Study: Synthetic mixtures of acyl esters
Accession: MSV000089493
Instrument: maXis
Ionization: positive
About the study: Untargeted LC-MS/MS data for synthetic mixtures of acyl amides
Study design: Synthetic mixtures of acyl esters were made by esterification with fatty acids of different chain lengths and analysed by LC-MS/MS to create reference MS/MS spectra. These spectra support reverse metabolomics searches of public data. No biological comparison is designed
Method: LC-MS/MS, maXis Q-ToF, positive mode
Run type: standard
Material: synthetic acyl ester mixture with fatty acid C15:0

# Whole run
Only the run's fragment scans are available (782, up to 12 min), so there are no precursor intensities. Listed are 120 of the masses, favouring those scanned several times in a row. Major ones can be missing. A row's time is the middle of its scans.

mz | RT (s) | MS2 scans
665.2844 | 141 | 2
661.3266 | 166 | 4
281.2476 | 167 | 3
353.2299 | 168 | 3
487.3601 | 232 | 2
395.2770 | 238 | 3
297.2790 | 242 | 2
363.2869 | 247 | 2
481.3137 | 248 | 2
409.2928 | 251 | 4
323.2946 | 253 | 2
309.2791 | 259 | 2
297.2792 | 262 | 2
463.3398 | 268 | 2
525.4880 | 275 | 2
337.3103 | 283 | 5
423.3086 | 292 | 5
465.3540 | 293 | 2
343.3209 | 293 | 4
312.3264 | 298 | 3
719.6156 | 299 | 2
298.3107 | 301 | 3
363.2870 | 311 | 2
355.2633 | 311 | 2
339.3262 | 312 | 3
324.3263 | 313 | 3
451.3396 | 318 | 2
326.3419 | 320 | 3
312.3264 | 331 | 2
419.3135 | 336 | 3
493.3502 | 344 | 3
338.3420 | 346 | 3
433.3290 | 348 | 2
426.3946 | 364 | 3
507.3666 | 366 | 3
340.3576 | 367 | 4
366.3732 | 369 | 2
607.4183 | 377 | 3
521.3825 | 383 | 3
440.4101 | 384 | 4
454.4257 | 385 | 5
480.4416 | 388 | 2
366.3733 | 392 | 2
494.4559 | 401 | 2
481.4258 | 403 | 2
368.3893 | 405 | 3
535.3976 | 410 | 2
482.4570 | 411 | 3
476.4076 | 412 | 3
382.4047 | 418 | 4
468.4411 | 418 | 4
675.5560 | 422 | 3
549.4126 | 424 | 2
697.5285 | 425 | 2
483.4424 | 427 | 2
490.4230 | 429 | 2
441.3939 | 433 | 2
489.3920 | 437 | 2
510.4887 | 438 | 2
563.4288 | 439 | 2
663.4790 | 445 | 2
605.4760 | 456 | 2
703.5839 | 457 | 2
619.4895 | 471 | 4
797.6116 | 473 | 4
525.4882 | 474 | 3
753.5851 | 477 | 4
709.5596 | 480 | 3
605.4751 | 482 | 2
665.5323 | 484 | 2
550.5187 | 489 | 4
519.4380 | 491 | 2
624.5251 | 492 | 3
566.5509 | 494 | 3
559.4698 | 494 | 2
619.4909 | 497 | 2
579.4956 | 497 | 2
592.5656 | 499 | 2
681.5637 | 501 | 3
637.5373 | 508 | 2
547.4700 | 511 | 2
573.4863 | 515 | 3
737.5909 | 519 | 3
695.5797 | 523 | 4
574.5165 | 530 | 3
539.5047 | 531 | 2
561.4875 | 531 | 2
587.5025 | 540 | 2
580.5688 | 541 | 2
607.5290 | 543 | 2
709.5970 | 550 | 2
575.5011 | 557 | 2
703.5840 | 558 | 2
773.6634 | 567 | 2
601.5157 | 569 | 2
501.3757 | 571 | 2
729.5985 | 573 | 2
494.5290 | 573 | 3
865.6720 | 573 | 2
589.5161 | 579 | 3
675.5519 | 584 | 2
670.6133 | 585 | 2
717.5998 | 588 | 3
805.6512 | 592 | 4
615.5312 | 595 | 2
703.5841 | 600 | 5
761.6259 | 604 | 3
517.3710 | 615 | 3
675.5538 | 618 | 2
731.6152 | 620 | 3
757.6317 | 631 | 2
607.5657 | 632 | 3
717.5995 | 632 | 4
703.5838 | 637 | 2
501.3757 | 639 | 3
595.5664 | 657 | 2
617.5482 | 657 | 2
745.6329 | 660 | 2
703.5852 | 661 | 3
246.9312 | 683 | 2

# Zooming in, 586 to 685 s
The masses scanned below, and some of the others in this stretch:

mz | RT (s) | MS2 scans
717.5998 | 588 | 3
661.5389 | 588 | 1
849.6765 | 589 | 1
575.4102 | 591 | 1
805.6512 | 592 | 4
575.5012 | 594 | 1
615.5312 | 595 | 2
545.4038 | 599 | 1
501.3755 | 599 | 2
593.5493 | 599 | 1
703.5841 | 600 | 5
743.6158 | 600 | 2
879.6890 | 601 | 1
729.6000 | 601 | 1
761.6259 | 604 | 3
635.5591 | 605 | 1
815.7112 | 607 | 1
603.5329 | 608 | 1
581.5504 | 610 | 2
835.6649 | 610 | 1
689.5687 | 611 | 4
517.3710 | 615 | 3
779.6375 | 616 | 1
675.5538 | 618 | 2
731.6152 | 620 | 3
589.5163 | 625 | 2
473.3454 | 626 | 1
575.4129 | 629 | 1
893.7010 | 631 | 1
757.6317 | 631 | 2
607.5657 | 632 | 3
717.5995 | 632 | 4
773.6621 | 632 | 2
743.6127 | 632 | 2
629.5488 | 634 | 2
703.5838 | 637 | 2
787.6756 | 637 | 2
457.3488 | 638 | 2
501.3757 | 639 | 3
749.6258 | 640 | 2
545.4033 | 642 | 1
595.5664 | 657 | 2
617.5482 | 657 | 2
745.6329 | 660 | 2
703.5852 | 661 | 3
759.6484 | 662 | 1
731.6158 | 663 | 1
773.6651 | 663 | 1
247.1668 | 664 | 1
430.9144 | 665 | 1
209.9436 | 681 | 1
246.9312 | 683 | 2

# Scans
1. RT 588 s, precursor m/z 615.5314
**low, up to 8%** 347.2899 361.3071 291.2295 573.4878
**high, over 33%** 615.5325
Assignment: Peaks explained: 573.4878 C35H66NaO4+, 361.3071 C22H42NaO2+, 291.2295 C17H32NaO2+. Best ion formula, uncertain: C38H72NaO4+. Estimated probability 0.81.

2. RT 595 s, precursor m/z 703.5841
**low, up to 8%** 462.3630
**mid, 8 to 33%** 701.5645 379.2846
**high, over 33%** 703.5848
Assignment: Ion formula C42H80NaO6+; adduct and structure open. A better scan would help confirm this.

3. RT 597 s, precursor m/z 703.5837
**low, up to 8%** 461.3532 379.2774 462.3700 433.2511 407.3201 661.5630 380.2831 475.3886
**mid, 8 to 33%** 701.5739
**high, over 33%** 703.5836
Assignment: Ion formula C42H80NaO6+; adduct and structure open. A better scan would help confirm this.

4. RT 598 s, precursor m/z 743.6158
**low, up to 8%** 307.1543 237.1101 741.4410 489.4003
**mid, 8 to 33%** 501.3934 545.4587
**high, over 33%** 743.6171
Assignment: Peaks explained: 545.4587 C35H61O4+, 501.3934 C30H54NaO4+. Best ion formula, uncertain: C45H84NaO6+. Estimated probability 0.55.

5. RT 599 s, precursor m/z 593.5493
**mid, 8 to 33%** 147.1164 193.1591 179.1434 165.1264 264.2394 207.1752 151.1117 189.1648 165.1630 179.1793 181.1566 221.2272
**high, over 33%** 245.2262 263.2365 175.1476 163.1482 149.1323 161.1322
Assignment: Assigned product ions: 263.2365 C18H31O+, 245.2262 C18H29+. Best ion formula, uncertain: C38H73O4+. Estimated probability 0.86. Likely class: Fatty Acyls.

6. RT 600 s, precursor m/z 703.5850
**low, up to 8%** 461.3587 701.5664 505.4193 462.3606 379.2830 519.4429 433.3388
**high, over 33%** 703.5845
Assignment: Fragment formulas: 519.4429 C33H59O4+, 461.3587 C27H50NaO4+. Best ion formula, uncertain: C42H80NaO6+.

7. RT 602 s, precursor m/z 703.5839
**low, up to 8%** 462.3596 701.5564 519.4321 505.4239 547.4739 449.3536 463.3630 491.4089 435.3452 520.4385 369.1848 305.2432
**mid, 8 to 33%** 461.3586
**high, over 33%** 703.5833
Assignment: Best ion formula, uncertain: C42H80NaO6+. A better scan would help confirm this. Estimated probability 0.89.

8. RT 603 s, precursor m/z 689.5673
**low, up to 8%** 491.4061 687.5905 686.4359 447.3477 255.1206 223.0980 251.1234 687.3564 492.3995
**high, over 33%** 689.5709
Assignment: Best ion formula, uncertain: C41H78NaO6+. A better scan would help confirm this.

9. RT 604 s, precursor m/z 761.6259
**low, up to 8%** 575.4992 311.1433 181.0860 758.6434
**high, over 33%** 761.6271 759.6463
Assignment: Best ion formula, uncertain: C45H86NaO7+. Another ion of the same compound would help confirm this.

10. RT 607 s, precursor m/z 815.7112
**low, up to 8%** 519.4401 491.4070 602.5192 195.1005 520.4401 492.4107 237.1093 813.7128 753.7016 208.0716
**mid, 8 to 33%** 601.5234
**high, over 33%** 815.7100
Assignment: Fragments: 519.4401 C33H59O4+, 491.4070 C31H55O4+, 195.1005 C11H15O3+. Best ion formula, uncertain: C52H95O6+.

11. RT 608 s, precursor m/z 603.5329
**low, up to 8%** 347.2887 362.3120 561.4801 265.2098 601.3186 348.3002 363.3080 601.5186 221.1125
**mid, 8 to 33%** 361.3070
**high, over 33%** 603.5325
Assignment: Tentatively 2-icosanoyloxyheptadecanoic acid, CCCCCCCCCCCCCCCCCCCC(=O)OC(CCCCCCCCCCCCCCC)C(=O)O or a related isomer (C37H72O4, [M+Na]+). Another ion of the same compound would help confirm this. Estimated probability 0.51.

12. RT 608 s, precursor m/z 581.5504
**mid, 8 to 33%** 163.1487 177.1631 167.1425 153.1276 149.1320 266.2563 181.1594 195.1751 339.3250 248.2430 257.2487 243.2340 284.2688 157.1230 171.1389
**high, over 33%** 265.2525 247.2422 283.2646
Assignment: Elutes with scan 11, and the two masses fit one molecule, C37H72O4, as [M+Na]+ there and [M+H]+ here. So this ion is probably C37H73O4+.

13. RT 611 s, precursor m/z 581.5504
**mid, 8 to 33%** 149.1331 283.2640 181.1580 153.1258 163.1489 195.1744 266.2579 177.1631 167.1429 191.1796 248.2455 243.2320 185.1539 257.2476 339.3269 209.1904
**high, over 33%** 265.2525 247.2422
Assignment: Comes out with scan 11, and together they fit one molecule, C37H72O4, as [M+Na]+ there and [M+H]+ here. That would make the ion C37H73O4+.

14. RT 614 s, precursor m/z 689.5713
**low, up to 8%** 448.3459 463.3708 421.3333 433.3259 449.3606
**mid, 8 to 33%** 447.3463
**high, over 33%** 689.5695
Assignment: C41H78NaO6+; most likely C41H78O6 as [M+Na]+. No structure assigned.

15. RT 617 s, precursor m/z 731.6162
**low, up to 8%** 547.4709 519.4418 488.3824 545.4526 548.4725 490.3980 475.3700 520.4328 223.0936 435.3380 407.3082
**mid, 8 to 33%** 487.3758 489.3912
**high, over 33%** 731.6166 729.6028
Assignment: Fragment formulas: 545.4526 C33H62NaO4+, 519.4418 C33H59O4+, 489.3912 C29H54NaO4+, 487.3758 C29H52NaO4+. Best ion formula, uncertain: C44H84NaO6+.

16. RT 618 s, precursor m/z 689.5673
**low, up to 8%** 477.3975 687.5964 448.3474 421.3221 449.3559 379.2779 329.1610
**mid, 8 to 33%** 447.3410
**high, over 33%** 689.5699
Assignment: Ion formula C41H78NaO6+; adduct and structure open. A better scan would help confirm this.

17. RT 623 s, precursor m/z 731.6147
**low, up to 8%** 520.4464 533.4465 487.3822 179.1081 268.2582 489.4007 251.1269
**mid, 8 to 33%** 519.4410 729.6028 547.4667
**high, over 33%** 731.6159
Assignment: Best ion formula, uncertain: C44H84NaO6+. A better scan would help confirm this.

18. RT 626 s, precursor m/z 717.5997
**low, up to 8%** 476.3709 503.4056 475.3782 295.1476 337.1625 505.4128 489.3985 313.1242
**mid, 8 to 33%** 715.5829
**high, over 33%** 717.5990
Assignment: Ion formula C43H82NaO6+; adduct and structure open. A better scan would help confirm this.

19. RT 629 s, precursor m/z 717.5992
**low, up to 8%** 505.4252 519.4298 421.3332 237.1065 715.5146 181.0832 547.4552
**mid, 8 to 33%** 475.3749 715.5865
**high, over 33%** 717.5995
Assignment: C43H82NaO6+; most likely C43H82O6 as [M+Na]+. No structure assigned. Estimated probability 0.83.

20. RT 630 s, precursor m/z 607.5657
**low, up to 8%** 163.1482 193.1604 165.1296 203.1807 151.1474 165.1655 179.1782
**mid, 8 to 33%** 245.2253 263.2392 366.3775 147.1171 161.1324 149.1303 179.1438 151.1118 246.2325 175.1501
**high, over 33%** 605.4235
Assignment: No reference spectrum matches. No confident formula. Small ions: 163.1482 C12H19+, 161.1324 C12H17+, 151.1474 C11H19+, 151.1118 C10H15O+, 147.1171 C11H15+.

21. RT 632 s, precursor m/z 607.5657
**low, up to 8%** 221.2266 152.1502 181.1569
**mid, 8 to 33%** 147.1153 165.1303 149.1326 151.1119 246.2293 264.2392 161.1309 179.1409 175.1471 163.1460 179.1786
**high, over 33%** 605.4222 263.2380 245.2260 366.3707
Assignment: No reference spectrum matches. No confident formula. Small ions: 151.1119 C10H15O+, 149.1326 C11H17+.

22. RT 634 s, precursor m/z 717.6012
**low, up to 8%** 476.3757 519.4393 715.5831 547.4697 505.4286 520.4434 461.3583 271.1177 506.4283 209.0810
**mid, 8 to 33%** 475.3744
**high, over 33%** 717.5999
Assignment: C43H82NaO6+; most likely C43H82O6 as [M+Na]+. No structure assigned. Estimated probability 0.98.

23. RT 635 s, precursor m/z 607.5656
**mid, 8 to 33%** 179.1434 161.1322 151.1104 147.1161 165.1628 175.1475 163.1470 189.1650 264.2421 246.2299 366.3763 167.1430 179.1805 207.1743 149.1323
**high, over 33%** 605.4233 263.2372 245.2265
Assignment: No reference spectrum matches. No confident formula. Small ions: 167.1430 C11H19O+, 161.1322 C12H17+, 149.1323 C11H17+, 147.1161 C11H15+.

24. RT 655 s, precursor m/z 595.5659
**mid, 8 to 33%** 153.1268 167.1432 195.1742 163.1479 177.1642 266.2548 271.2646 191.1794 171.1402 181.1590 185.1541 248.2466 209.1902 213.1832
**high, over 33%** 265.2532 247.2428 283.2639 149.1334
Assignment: Assigned ions: 283.2639 C18H35O2+, 265.2532 C18H33O+, 247.2428 C18H31+, 149.1334 C11H17+. C38H74O4, [M+H]+, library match (level 2). SMILES CCCCCCCCCCCCCCCCCCCC(OC(=O)CCCCCCCCCCCCCCCC)C(=O)O Chain, branch and double-bond positions are not determined.

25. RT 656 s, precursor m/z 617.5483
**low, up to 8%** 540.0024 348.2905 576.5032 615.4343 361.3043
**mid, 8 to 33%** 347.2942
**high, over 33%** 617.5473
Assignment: Comes out with scan 24, and together they fit one molecule, C38H74O4, as [M+H]+ there and [M+Na]+ here. The ion is then C38H74NaO4+.

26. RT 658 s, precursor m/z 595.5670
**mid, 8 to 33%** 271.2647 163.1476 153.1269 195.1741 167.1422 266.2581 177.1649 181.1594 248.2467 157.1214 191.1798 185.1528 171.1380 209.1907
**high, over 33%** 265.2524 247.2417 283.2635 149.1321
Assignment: Assigned product ions: 283.2635 C18H35O2+, 265.2524 C18H33O+, 247.2417 C18H31+. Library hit: CCCCCCCCCCCCCCCCCCCC(OC(=O)CCCCCCCCCCCCCCCC)C(=O)O; C38H74O4; [M+H]+. Branching and double-bond position are not determined by this spectrum.

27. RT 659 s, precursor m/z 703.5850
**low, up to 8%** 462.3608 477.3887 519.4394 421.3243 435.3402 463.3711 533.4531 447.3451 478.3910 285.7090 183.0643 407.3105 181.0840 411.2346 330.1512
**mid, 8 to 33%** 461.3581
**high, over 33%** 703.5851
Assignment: Best ion formula, uncertain: C42H80NaO6+.

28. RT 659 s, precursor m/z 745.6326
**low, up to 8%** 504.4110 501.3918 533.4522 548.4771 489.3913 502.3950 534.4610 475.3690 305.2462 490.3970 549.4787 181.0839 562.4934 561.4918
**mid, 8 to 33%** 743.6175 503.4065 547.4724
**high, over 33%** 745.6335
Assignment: Fragment formulas: 547.4724 C35H63O4+, 533.4522 C32H62NaO4+, 503.4065 C30H56NaO4+, 501.3918 C30H54NaO4+. Best ion formula, uncertain: C45H86NaO6+. Estimated probability 0.79.

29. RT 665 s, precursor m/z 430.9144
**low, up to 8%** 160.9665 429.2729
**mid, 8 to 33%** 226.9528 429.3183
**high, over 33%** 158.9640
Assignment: Reads as salt cluster ion. Estimated probability 0.80.

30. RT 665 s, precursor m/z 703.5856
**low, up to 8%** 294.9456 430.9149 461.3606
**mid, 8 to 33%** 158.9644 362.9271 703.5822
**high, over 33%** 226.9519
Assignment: Ion formula C42H80NaO6+; adduct and structure open. A better scan would help confirm this. Much of the strong signal is not assigned to this ion.

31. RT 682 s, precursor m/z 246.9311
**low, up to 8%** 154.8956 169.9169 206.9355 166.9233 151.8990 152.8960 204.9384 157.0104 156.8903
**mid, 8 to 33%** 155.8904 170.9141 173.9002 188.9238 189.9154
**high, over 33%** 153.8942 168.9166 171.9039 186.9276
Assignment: Reads as inorganic or metal-containing ion. Estimated probability 0.80.

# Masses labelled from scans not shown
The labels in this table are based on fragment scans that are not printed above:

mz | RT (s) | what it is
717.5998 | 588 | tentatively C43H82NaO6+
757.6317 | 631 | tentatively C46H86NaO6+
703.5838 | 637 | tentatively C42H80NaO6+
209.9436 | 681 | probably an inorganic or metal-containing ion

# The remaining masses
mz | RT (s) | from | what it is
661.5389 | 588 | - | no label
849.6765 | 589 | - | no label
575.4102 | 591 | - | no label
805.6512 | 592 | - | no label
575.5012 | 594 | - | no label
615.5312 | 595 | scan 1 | tentatively C38H72NaO4+
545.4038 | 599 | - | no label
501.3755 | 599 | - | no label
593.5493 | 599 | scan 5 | tentatively C38H73O4+
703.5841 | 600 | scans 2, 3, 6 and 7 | probably C42H80NaO6+
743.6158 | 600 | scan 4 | tentatively C45H84NaO6+
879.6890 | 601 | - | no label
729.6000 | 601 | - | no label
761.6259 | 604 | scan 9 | tentatively C45H86NaO7+
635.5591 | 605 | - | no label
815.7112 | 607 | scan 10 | tentatively C52H95O6+
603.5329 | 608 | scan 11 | tentatively 2-icosanoyloxyheptadecanoic acid or an isomer, C37H72O4 [M+Na]+
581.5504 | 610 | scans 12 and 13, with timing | probably [M+H]+ of the molecule that gives 603.5329 (tentatively 2-icosanoyloxyheptadecanoic acid or an isomer)
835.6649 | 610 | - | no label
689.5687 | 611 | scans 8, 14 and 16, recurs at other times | probably C41H78O6 [M+Na]+ (perhaps background, or a peak's tail)
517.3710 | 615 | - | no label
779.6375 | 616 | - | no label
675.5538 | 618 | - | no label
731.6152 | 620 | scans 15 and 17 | tentatively C44H84NaO6+
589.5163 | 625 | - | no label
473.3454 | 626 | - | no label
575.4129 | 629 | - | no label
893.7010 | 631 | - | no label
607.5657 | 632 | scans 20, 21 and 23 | no label
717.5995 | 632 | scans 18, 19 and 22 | probably C43H82O6 [M+Na]+
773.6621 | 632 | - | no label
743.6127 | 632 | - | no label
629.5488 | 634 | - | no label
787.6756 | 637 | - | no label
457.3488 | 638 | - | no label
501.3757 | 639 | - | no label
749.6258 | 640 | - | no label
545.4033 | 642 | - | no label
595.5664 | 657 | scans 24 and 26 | putatively CCCCCCCCCCCCCCCCCCCC(OC(=O)CCCCCCCCCCCCCCCC)C(=O)O or an isomer, C38H74O4 [M+H]+
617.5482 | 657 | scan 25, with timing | probably [M+Na]+ of the molecule that gives 595.5664 (C38H74O4)
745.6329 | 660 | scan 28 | tentatively C45H86NaO6+
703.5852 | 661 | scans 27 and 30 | tentatively C42H80NaO6+
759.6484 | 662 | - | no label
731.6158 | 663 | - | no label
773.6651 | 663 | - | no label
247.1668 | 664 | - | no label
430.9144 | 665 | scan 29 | probably a salt cluster ion
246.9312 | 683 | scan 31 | probably an inorganic or metal-containing ion

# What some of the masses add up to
- At 608 s, 2 masses probably come from one molecule, tentatively 2-icosanoyloxyheptadecanoic acid or an isomer (C37H72O4): 603.5329 [M+Na]+ and 581.5504 [M+H]+.
- At 657 s, 2 masses probably come from one molecule, putatively CCCCCCCCCCCCCCCCCCCC(OC(=O)CCCCCCCCCCCCCCCC)C(=O)O or an isomer (C38H74O4): 595.5664 [M+H]+ and 617.5482 [M+Na]+.